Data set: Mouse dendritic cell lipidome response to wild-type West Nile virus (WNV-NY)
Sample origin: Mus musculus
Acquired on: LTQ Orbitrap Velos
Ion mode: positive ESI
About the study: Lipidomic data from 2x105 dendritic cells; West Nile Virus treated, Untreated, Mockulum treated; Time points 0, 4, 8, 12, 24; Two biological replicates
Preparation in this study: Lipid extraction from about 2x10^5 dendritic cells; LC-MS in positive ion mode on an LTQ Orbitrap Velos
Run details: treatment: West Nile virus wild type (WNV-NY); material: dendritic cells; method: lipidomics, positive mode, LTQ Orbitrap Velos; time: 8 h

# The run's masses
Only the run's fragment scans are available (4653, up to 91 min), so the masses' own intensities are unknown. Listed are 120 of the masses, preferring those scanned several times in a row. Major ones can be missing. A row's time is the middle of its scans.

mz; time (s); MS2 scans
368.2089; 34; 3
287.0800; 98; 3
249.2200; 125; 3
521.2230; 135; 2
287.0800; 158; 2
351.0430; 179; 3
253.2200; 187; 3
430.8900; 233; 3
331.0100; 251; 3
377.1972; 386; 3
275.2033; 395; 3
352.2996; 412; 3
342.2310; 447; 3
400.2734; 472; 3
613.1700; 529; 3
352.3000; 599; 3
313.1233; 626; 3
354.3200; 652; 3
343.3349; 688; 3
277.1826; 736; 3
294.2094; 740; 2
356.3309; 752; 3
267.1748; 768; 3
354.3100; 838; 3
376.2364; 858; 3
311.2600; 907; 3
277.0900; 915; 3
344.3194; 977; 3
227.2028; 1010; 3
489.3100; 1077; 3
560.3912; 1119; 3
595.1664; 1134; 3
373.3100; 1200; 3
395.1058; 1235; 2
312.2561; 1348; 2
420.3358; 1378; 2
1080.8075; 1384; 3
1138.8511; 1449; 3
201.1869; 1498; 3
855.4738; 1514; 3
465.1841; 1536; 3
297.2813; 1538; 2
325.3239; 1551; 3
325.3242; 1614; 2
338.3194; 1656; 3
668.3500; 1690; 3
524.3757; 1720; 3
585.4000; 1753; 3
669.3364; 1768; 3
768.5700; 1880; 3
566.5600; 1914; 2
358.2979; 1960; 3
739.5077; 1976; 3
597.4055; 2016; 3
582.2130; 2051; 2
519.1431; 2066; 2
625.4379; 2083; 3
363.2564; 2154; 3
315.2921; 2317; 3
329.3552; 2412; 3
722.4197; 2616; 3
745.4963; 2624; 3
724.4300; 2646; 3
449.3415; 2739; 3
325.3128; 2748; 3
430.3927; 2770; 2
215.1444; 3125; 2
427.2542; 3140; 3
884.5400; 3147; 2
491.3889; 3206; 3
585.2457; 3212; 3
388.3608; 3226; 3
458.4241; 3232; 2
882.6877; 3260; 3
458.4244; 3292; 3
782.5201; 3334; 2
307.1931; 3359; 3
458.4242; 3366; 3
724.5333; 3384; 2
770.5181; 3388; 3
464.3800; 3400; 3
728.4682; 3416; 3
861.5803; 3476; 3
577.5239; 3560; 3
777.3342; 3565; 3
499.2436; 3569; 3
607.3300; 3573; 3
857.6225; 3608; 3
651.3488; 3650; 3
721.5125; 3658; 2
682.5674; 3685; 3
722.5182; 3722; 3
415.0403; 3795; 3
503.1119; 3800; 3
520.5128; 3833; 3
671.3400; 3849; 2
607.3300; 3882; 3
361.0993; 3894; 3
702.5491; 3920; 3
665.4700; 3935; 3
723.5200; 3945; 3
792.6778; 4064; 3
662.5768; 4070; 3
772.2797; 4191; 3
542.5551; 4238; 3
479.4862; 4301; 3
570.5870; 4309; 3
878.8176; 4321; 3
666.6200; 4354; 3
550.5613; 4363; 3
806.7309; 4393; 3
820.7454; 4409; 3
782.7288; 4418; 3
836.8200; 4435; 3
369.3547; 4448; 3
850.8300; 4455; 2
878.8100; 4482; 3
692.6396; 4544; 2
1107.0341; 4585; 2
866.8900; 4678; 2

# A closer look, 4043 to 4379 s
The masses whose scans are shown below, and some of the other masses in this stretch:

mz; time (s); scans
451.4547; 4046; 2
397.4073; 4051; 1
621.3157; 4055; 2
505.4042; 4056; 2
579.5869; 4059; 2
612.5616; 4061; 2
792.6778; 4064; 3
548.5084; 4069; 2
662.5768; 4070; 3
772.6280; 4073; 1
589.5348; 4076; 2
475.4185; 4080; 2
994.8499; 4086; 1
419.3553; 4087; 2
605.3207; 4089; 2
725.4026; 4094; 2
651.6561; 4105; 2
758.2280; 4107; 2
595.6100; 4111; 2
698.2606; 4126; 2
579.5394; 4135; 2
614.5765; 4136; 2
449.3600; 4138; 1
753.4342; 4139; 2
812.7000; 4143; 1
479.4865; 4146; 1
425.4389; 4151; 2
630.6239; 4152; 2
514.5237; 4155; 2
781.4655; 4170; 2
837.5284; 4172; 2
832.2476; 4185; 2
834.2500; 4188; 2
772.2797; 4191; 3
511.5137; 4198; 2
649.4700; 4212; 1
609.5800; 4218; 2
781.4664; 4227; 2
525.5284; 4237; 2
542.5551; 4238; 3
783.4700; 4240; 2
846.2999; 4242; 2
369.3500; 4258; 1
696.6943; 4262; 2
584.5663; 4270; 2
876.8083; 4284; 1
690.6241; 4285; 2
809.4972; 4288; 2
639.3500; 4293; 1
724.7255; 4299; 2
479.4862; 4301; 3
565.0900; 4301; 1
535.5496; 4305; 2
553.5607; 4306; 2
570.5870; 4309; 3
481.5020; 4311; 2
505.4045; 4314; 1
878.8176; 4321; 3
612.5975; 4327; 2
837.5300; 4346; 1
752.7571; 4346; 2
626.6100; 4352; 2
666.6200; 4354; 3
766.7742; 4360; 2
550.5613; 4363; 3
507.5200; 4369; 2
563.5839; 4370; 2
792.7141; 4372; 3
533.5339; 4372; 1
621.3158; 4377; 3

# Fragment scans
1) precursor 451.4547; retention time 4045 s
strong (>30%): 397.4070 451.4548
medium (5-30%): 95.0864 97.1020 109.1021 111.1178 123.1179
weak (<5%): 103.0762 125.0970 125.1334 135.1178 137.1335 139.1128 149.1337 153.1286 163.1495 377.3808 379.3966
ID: Best ion formula, uncertain: C30H59O2+. This ion alone may not settle the call.
Annotated peaks: 451.4548 = precursor; 397.4070 = C26H53O2+; 379.3966 = C26H51O+; 377.3808 = C26H49O+; 163.1495 = C12H19+; 153.1286 = C10H17O+; 149.1337 = C11H17+; 139.1128 = C9H15O+; 137.1335 = C10H17+; 135.1178 = C10H15+; 125.1334 = C9H17+; 125.0970 = C8H13O+; 123.1179 = C9H15+; 111.1178 = C8H15+; 109.1021 = C8H13+; 103.0762 = C5H11O2+; 97.1020 = C7H13+; 95.0864 = C7H11+

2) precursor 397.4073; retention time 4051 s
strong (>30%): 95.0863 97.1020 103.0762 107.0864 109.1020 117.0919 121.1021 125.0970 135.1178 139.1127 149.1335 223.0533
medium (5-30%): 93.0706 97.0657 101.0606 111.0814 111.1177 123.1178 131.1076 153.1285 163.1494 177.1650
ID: Ion C26H53O2+, likely [M+H]+ of C26H52O2; structure open.
Candidates for C26H52O2 [M+H]+, with the chance of each: Methyl pentacosanoate, CCCCCCCCCCCCCCCCCCCCCCCCC(=O)OC 11%; Ethyl tetracosanoate, CCCCCCCCCCCCCCCCCCCCCCCC(=O)OCC 4%; octyl octadecanoate, CCCCCCCCCCCCCCCCCC(=O)OCCCCCCCC 3%; none of these 82%
Annotated peaks: 177.1650 = C13H21+; 163.1494 = C12H19+; 153.1285 = C10H17O+; 149.1335 = C11H17+; 139.1127 = C9H15O+; 135.1178 = C10H15+; 131.1076 = C7H15O2+; 125.0970 = C8H13O+; 123.1178 = C9H15+; 121.1021 = C9H13+; 117.0919 = C6H13O2+; 111.1177 = C8H15+; 111.0814 = C7H11O+; 109.1020 = C8H13+; 107.0864 = C8H11+; 103.0762 = C5H11O2+; 101.0606 = C5H9O2+; 97.1020 = C7H13+; 97.0657 = C6H9O+; 95.0863 = C7H11+; 93.0706 = C7H9+

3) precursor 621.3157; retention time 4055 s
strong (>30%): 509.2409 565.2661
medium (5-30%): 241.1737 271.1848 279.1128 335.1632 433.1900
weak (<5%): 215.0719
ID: Composition C33H51O7P2+; not identified further. A better scan would help confirm this.

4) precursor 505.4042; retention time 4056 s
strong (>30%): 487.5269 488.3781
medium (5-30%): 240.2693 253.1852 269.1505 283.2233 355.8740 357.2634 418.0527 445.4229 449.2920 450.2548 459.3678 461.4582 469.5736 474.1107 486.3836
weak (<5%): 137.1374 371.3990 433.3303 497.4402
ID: Best ion formula, uncertain: C30H53N2O4+.

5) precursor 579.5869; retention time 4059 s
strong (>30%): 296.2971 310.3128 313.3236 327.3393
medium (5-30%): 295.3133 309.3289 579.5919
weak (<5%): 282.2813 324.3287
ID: [M+H]+ of C37H74N2O2; a weak lead is N-[2-(heptadecanoylamino)ethyl]octadecanamide, CCCCCCCCCCCCCCCCCC(=O)NCCNC(=O)CCCCCCCCCCCCCCCC or something close to it.
Annotated peaks: 579.5919 = precursor; 327.3393 = C20H43N2O+; 324.3287 = C21H42NO+; 313.3236 = C19H41N2O+; 310.3128 = C20H40NO+; 309.3289 = C20H41N2+; 296.2971 = C19H38NO+; 295.3133 = C19H39N2+; 282.2813 = C18H36NO+

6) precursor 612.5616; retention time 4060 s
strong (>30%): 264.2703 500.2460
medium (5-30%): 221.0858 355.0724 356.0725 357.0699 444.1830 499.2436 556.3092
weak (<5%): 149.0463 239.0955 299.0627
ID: Best ion formula, uncertain: C37H74NO5+. This spectrum alone may not be enough to confirm it. Much of the strong signal is not assigned to this ion.

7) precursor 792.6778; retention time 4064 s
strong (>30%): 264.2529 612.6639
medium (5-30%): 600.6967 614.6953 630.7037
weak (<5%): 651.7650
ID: Likely the lipid HexCer 42:2;O2 (C48H91NO8, [M+H-H2O]+). A better scan would help confirm this.

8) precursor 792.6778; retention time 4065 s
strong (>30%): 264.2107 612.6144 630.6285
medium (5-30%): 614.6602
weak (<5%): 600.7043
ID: Tentatively the lipid HexCer 42:2;O2 (C48H91NO8, [M+H-H2O]+).
Annotated peaks: 612.6144 = C42H78NO+; 264.2107 = C17H28O2+•

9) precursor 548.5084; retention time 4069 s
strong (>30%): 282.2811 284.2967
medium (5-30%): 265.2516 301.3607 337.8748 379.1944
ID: Best ion formula, uncertain: C35H66NO3+.
Annotated peaks: 284.2967 = C18H38NO+; 282.2811 = C18H36NO+

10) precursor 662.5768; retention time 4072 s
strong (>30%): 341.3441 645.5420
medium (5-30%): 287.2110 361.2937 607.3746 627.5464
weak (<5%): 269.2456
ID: Best ion formula, uncertain: C41H76NO5+.

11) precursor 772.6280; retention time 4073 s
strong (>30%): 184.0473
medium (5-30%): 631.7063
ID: Best ion formula, uncertain: C44H87NO7P+. Much of the strong signal is not assigned to this ion.

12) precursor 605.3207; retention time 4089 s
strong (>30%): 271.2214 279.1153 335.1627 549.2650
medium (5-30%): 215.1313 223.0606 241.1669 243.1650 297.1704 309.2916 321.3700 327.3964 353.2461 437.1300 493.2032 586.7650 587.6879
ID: Composition C33H51O6P2+; not identified further. A better scan would help confirm this.

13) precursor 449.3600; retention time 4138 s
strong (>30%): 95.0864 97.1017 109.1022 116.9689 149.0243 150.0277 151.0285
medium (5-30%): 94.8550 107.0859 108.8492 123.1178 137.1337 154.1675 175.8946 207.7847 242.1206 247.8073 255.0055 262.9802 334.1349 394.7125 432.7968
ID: Low-mass fragments fit 137.1337 C10H17+, 123.1178 C9H15+, 109.1022 C8H13+, 107.0859 C8H11+, 97.1017 C7H13+, 95.0864 C7H11+.

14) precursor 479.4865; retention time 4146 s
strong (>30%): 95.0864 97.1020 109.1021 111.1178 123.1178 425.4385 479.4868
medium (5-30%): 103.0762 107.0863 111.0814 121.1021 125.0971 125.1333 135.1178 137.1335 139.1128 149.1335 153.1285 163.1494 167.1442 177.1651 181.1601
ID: Best ion formula, uncertain: C32H63O2+.
Annotated peaks: 479.4868 = precursor; 425.4385 = C28H57O2+; 181.1601 = C12H21O+; 177.1651 = C13H21+; 167.1442 = C11H19O+; 163.1494 = C12H19+; 153.1285 = C10H17O+; 149.1335 = C11H17+; 139.1128 = C9H15O+; 137.1335 = C10H17+; 135.1178 = C10H15+; 125.1333 = C9H17+; 125.0971 = C8H13O+; 123.1178 = C9H15+; 121.1021 = C9H13+; 111.1178 = C8H15+; 111.0814 = C7H11O+; 109.1021 = C8H13+; 107.0863 = C8H11+; 103.0762 = C5H11O2+; 97.1020 = C7H13+; 95.0864 = C7H11+

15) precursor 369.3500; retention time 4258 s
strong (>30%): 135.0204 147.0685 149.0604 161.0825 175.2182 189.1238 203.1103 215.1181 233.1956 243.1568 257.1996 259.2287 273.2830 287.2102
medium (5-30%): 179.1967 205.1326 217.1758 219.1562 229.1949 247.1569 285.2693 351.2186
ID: Low-mass fragments fit 161.0825 C7H13O4+.

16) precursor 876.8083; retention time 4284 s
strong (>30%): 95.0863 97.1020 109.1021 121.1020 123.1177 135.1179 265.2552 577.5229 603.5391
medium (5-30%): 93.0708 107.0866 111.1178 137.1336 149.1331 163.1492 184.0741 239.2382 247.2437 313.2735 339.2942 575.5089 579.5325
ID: Level 3: TG 52:2 | C55H102O6 | [M+NH4]+. Sum composition; the individual chains are not resolved.
Annotated peaks: 603.5391 = C39H71O4+; 577.5229 = C37H69O4+; 575.5089 = C37H67O4+; 265.2552 = C18H33O+; 247.2437 = C18H31+; 239.2382 = C16H31O+; 163.1492 = C12H19+; 149.1331 = C11H17+; 137.1336 = C10H17+; 135.1179 = C10H15+; 123.1177 = C9H15+; 121.1020 = C9H13+; 111.1178 = C8H15+; 109.1021 = C8H13+; 107.0866 = C8H11+; 97.1020 = C7H13+; 95.0863 = C7H11+; 93.0708 = C7H9+

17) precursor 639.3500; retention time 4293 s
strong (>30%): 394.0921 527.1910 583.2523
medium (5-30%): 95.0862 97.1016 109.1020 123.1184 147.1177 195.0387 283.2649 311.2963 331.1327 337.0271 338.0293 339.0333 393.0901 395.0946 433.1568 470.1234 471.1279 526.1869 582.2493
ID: Low-mass fragments fit 147.1177 C11H15+, 123.1184 C9H15+, 109.1020 C8H13+, 97.1016 C7H13+, 95.0862 C7H11+.

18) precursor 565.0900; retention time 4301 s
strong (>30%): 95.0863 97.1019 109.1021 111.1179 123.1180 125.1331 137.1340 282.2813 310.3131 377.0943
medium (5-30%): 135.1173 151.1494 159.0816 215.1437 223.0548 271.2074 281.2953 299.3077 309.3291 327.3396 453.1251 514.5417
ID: Low-mass fragments fit 151.1494 C11H19+, 137.1340 C10H17+, 135.1173 C10H15+, 125.1331 C9H17+, 123.1180 C9H15+, 111.1179 C8H15+, 109.1021 C8H13+, 97.1019 C7H13+, 95.0863 C7H11+.

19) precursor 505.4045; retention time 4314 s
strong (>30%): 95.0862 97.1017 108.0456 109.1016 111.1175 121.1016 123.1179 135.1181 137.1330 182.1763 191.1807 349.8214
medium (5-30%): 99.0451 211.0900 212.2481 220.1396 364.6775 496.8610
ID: Ranked ion formulas (unconfirmed): C30H53N2O4+ 0.80. Top candidate: [M+H]+ of C30H52N2O4. If C30H53N2O4+: fragment formulas: 191.1807 C14H23+, 137.1330 C10H17+, 135.1181 C10H15+, 123.1179 C9H15+, 121.1016 C9H13+, 111.1175 C8H15+, 109.1016 C8H13+, 108.0456 C6H6NO+, 99.0451 C5H7O2+, 97.1017 C7H13+, 95.0862 C7H11+.

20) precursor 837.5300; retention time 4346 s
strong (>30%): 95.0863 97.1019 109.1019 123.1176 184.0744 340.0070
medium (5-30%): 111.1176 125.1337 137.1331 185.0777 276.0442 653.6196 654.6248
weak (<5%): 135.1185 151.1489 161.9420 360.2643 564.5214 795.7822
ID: Low-mass fragments fit 137.1331 C10H17+, 125.1337 C9H17+, 123.1176 C9H15+, 111.1176 C8H15+, 109.1019 C8H13+, 97.1019 C7H13+, 95.0863 C7H11+.

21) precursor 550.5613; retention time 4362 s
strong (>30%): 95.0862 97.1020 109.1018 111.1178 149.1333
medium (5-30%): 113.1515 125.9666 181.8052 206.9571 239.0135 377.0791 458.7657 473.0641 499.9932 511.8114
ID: Best ion formula, uncertain: C36H72NO2+.
Candidates for C36H68O2 [M+NH4]+, with the chance of each: 1-O-(9Z)-octadecenyl (9Z)-octadecenoate, CCCCCCCCC=CCCCCCCCCOC(=O)CCCCCCCC=CCCCCCCCC 18%; none of these 82%
Annotated peaks: 149.1333 = C11H17+; 111.1178 = C8H15+; 109.1018 = C8H13+; 97.1020 = C7H13+; 95.0862 = C7H11+

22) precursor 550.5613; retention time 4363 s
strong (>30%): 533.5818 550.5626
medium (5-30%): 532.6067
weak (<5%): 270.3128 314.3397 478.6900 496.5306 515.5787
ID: Best ion formula, uncertain: C36H72NO2+. A better scan would help confirm this.

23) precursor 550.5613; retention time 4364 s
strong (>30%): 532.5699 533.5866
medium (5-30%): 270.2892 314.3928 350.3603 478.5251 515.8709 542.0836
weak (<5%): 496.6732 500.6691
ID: Best ion formula, uncertain: C36H72NO2+. A better scan would help confirm this.

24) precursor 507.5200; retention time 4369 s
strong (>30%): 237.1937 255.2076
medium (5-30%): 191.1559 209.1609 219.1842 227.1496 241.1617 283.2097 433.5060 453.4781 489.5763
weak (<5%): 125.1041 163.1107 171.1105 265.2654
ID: Best ion formula, uncertain: C34H67O2+. A better scan would help confirm this. Much of the strong signal is not assigned to this ion.

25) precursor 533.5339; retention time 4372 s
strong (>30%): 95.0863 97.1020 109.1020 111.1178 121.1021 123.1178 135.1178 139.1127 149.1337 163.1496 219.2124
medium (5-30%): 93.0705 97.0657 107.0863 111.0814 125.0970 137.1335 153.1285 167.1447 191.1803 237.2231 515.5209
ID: Best ion formula, uncertain: C36H69O2+.
Annotated peaks: 515.5209 = C36H67O+; 237.2231 = C16H29O+; 219.2124 = C16H27+; 191.1803 = C14H23+; 167.1447 = C11H19O+; 163.1496 = C12H19+; 153.1285 = C10H17O+; 149.1337 = C11H17+; 139.1127 = C9H15O+; 137.1335 = C10H17+; 135.1178 = C10H15+; 125.0970 = C8H13O+; 123.1178 = C9H15+; 121.1021 = C9H13+; 111.1178 = C8H15+; 111.0814 = C7H11O+; 109.1020 = C8H13+; 107.0863 = C8H11+; 97.1020 = C7H13+; 97.0657 = C6H9O+; 95.0863 = C7H11+; 93.0705 = C7H9+

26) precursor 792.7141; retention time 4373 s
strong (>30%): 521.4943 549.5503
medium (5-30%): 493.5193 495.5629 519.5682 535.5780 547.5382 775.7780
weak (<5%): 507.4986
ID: Best ion formula, uncertain: C49H94NO6+.

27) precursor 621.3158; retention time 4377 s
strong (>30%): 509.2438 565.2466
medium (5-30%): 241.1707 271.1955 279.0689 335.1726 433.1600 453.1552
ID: Composition C33H51O7P2+; not identified further. A better scan would help confirm this.

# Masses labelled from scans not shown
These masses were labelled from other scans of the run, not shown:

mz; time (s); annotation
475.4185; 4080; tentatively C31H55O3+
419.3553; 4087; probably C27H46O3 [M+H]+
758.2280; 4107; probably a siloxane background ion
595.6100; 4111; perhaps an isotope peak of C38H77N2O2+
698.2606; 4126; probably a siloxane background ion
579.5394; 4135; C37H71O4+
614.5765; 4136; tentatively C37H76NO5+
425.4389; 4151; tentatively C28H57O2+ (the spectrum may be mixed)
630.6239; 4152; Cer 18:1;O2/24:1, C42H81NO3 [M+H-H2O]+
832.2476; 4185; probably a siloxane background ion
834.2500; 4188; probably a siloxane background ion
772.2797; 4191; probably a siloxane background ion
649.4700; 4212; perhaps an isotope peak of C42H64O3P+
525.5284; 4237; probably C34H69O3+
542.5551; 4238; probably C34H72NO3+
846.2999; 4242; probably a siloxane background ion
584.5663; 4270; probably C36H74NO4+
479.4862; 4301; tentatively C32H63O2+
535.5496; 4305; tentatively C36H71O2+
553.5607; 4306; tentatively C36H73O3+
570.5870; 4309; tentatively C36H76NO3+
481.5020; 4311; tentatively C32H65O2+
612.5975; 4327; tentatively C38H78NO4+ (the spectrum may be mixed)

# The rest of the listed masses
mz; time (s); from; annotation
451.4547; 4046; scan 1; tentatively C30H59O2+
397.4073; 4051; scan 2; probably C26H52O2 [M+H]+
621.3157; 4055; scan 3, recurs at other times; probably C33H51O7P2+ (perhaps background, or a peak's tail)
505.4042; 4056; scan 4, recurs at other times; tentatively C30H53N2O4+ (perhaps background, or a peak's tail)
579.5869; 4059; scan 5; tentatively N-[2-(heptadecanoylamino)ethyl]octadecanamide or an isomer, C37H74N2O2 [M+H]+, usually a lab contaminant
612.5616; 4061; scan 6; tentatively C37H74NO5+ (the spectrum may be mixed)
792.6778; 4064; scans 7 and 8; likely HexCer 42:2;O2, C48H91NO8 [M+H-H2O]+
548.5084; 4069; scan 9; tentatively C35H66NO3+
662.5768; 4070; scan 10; tentatively C41H76NO5+
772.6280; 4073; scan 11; tentatively C44H87NO7P+ (the spectrum may be mixed)
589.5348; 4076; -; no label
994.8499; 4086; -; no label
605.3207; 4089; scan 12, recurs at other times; probably C33H51O6P2+ (perhaps background, or a peak's tail)
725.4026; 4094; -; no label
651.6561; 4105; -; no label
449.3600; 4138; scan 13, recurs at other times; no label (perhaps background, or a peak's tail)
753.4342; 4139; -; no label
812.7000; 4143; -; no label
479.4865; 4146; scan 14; tentatively C32H63O2+
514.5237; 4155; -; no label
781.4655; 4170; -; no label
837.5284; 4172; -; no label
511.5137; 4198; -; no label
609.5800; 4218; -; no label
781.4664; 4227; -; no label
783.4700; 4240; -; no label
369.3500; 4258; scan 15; no label
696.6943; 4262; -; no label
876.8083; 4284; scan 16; TG 52:2, C55H102O6 [M+NH4]+
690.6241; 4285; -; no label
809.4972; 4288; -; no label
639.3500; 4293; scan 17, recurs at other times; no label (perhaps background, or a peak's tail)
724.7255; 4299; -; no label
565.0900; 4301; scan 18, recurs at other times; no label (perhaps background, or a peak's tail)
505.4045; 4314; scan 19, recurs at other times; no label (perhaps background, or a peak's tail)
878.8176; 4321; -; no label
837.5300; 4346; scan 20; no label
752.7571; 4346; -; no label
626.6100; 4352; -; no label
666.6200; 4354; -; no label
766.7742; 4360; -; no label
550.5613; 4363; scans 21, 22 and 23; tentatively C36H72NO2+
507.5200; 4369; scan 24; tentatively C34H67O2+ (the spectrum may be mixed)
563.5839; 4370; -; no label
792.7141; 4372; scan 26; tentatively C49H94NO6+
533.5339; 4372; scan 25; tentatively C36H69O2+
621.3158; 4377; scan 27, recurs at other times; probably C33H51O7P2+ (perhaps background, or a peak's tail)